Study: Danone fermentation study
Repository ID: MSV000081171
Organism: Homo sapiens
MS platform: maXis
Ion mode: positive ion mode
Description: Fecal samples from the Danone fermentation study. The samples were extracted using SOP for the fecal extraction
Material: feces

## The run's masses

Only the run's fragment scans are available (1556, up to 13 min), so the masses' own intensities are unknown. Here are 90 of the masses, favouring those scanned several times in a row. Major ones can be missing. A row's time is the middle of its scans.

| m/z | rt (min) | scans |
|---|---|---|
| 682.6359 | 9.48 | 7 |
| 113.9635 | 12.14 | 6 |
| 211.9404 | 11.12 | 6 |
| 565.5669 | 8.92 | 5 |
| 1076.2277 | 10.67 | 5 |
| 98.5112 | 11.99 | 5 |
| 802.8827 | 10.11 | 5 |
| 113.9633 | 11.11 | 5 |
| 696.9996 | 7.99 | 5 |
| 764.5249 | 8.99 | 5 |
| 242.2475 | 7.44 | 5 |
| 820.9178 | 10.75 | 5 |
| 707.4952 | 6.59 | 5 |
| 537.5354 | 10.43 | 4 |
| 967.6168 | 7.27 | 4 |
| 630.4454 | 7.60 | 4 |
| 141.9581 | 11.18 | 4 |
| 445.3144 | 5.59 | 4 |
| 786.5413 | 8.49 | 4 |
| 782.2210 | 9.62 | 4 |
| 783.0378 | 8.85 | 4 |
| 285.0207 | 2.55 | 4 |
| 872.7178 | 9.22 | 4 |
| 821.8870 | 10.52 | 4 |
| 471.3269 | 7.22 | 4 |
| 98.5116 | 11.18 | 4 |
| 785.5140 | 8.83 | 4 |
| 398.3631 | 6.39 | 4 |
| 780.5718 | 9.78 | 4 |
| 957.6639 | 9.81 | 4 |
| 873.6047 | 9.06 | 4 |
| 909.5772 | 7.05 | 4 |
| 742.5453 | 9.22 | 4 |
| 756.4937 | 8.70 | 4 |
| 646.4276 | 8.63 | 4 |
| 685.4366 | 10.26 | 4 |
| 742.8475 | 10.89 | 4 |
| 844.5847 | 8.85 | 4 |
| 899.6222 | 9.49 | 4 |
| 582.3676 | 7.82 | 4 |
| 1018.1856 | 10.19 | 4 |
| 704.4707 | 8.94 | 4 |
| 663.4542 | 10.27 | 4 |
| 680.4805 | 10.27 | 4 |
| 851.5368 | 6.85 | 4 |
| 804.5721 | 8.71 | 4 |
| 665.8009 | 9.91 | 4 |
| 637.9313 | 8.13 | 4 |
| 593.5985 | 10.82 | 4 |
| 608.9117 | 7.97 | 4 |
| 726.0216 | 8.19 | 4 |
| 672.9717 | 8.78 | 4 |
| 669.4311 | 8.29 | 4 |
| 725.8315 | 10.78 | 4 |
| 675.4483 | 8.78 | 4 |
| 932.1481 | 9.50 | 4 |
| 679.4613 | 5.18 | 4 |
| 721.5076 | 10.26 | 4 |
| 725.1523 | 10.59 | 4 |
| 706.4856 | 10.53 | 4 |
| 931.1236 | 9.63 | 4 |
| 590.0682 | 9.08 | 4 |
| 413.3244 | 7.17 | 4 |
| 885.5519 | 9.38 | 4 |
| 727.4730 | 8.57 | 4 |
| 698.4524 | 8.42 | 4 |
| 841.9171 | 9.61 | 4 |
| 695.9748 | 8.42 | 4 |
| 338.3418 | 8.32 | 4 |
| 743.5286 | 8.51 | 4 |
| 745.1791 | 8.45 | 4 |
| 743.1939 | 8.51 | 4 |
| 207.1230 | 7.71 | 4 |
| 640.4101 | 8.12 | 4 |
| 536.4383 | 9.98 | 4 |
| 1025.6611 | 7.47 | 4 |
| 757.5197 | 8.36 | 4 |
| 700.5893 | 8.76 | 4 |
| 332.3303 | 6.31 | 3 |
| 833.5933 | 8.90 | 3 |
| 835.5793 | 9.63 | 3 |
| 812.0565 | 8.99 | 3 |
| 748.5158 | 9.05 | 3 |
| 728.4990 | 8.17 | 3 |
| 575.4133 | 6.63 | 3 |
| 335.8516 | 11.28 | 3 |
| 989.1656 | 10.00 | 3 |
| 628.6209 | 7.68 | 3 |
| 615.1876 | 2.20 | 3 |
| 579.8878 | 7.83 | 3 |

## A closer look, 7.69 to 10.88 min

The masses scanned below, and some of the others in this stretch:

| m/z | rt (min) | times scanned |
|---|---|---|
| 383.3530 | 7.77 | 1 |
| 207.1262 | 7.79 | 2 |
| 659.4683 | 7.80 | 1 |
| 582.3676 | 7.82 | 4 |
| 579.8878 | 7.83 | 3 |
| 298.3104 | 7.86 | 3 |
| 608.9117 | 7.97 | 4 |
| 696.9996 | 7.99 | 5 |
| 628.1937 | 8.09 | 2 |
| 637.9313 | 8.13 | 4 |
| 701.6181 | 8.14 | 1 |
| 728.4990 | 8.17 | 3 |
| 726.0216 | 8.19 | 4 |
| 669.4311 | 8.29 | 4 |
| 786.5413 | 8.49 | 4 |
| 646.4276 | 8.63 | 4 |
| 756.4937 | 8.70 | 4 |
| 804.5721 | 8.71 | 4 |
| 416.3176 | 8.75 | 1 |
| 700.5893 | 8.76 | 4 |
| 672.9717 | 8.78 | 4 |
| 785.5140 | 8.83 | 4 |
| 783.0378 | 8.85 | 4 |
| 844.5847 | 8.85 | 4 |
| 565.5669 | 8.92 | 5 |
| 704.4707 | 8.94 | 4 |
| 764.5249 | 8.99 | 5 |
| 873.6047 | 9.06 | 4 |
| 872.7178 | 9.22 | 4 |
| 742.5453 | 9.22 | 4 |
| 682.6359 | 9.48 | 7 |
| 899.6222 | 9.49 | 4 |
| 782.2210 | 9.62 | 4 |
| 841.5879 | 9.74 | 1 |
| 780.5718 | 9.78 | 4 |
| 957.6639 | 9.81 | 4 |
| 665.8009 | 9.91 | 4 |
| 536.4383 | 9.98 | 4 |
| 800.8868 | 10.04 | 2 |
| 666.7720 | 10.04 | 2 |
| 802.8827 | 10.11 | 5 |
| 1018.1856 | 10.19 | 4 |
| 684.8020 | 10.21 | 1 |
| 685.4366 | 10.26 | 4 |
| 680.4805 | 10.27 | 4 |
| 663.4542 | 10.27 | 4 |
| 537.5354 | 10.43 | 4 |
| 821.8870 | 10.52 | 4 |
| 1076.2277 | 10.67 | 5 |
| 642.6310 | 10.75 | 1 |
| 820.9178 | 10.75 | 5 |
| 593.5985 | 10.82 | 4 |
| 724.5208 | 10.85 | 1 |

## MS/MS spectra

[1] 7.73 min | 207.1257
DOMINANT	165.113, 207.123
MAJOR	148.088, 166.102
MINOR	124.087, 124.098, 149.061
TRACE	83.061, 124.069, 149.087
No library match. Formula: undetermined. Low-mass fragments fit 83.061 C4H7N2+.

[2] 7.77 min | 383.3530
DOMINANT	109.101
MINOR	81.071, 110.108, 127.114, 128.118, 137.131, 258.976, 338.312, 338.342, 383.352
Best ion formula, uncertain: C24H47O3+. Confidence 0.89.
Fragment ions:
- 109.101 C8H13+
- 137.131 C10H17+
- 383.352 C24H47O3+ (precursor)

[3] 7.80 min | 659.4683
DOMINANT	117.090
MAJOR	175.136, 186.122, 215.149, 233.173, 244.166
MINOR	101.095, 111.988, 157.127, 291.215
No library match. Formula: undetermined.

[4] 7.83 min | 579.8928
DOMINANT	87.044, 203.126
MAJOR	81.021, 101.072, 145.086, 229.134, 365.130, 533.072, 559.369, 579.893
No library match. Formula: undetermined. Low-mass fragments fit 145.086 C7H13O3+, 87.044 C4H7O2+.

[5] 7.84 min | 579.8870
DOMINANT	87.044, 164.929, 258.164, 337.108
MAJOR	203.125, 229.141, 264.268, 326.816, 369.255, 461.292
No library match. Formula: undetermined. Low-mass fragments fit 87.044 C4H7O2+.

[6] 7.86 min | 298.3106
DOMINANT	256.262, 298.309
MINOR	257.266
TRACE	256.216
Ion C19H40NO+, likely [M+H]+ of C19H39NO; structure open. Confidence 0.92. Class: Fatty Acyls. This scan alone may not settle the call.
Fragment ions:
- 256.262 C16H34NO+ loss of C3H6
- 298.309 C19H40NO+ (precursor)

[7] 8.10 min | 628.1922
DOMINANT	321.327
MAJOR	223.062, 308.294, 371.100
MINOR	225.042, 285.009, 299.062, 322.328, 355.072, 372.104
Likely siloxane background ion. This scan alone may not settle the call. Confidence 0.93.

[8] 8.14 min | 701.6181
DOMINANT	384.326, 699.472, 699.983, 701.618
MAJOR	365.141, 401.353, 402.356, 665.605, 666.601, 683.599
Ion C44H81N2O4+, likely [M+H]+ of C44H80N2O4; structure open.

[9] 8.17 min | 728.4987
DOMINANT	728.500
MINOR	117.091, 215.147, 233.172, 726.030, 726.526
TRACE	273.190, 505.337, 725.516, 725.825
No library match. Formula: undetermined.

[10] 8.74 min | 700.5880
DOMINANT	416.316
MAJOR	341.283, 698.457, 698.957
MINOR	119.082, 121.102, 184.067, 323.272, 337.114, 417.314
Ion C44H78NO5+, likely [M+H]+ of C44H77NO5; structure open. Confidence 0.81. Class: Steroids and steroid derivatives.
Fragment ions:
- 121.102 C9H13+
- 323.272 C24H35+
- 341.283 C24H37O+
- 416.316 C26H42NO3+
Candidates for C44H77NO5 [M+H]+, with the chance of each:
- CCCCCCCCCCCCCCCCCC(=O)OC1CCC2(C)C(CCC3C2CCC2(C)C(C(C)CCC(=O)NCC(=O)O)CCC32)C1: 0.38
- none of these: 0.62

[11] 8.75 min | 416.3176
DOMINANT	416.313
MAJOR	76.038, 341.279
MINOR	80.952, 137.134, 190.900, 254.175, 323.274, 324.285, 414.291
Best ion formula, uncertain: C26H42NO3+. May be an in-source fragment.

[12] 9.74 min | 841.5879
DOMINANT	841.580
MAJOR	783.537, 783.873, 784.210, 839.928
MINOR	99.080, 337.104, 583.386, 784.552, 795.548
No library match. Formula: undetermined. Mass differences fit C2H6O to 795.548.

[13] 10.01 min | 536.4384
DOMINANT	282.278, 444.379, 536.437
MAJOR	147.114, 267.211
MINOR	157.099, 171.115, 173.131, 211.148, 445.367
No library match. Formula: undetermined.

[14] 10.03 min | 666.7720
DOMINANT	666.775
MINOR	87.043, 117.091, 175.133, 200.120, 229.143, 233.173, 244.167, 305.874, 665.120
Likely inorganic or metal-containing ion. This scan alone may not settle the call. Confidence 0.78.

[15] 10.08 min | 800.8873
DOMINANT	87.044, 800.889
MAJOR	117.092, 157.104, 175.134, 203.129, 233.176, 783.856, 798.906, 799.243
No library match. Formula: undetermined. Low-mass fragments fit 87.044 C4H7O2+.

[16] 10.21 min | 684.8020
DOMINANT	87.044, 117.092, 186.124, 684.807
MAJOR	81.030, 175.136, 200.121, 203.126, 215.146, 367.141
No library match. Formula: undetermined. Low-mass fragments fit 117.092 C6H13O2+, 87.044 C4H7O2+.

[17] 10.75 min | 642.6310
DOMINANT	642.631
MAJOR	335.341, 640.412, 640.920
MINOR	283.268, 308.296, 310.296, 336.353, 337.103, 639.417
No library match. Formula: undetermined.

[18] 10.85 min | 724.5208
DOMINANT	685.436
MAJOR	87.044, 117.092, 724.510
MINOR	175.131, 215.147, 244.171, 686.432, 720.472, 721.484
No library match. Formula: undetermined. Low-mass fragments fit 117.092 C6H13O2+, 87.044 C4H7O2+.

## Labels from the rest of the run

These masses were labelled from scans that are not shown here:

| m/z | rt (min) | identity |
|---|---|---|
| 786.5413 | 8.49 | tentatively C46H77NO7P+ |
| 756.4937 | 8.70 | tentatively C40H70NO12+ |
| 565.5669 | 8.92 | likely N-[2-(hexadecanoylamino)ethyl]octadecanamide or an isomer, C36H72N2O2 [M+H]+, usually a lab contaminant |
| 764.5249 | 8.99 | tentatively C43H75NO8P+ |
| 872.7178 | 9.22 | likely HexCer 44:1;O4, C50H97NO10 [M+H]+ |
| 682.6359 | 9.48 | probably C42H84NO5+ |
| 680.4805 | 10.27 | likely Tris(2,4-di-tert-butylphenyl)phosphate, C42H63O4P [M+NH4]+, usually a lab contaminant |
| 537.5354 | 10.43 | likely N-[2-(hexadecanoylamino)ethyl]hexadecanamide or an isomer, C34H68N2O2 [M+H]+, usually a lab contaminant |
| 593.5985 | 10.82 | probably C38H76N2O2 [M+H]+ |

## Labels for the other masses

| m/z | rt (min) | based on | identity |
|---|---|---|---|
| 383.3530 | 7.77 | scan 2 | tentatively C24H47O3+ |
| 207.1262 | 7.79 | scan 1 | unknown |
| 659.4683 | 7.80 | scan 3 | unknown |
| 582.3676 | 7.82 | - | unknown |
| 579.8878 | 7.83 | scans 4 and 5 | unknown |
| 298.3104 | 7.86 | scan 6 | probably C19H39NO [M+H]+ |
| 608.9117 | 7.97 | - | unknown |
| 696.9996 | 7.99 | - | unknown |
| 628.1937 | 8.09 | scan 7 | probably a siloxane background ion |
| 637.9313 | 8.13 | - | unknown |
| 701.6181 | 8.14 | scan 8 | probably C44H80N2O4 [M+H]+ |
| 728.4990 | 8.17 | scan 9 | unknown |
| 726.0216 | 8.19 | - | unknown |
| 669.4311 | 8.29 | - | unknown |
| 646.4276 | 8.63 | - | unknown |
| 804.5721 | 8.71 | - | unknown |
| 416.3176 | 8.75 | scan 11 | tentatively C26H42NO3+ |
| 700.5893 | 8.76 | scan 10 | probably C44H77NO5 [M+H]+ |
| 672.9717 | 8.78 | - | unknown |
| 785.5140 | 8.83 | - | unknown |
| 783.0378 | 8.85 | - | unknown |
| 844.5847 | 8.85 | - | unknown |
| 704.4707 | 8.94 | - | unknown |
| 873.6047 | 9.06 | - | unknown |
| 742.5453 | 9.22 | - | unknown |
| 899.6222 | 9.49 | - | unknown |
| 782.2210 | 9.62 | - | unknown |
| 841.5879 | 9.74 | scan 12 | unknown |
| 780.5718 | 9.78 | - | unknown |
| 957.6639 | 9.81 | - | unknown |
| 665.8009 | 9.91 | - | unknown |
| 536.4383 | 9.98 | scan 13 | unknown |
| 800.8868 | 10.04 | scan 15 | unknown |
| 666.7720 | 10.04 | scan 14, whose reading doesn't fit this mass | unknown |
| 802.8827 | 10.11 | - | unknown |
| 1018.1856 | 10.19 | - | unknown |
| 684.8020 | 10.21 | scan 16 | unknown |
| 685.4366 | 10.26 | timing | probably [M+Na]+ of the molecule that gives 680.4805 (likely Tris(2,4-di-tert-butylphenyl)phosphate), usually a lab contaminant |
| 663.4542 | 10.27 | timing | probably [M+H]+ of the molecule that gives 680.4805 (likely Tris(2,4-di-tert-butylphenyl)phosphate), usually a lab contaminant |
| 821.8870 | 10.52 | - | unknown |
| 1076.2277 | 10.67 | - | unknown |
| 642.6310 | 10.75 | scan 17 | unknown |
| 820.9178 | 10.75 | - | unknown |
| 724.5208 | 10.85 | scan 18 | unknown |

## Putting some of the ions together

- At 10.27 min, 3 masses probably come from one molecule, likely Tris(2,4-di-tert-butylphenyl)phosphate (C42H63O4P), usually a lab contaminant: 680.4805 [M+NH4]+, 663.4542 [M+H]+ and 685.4366 [M+Na]+.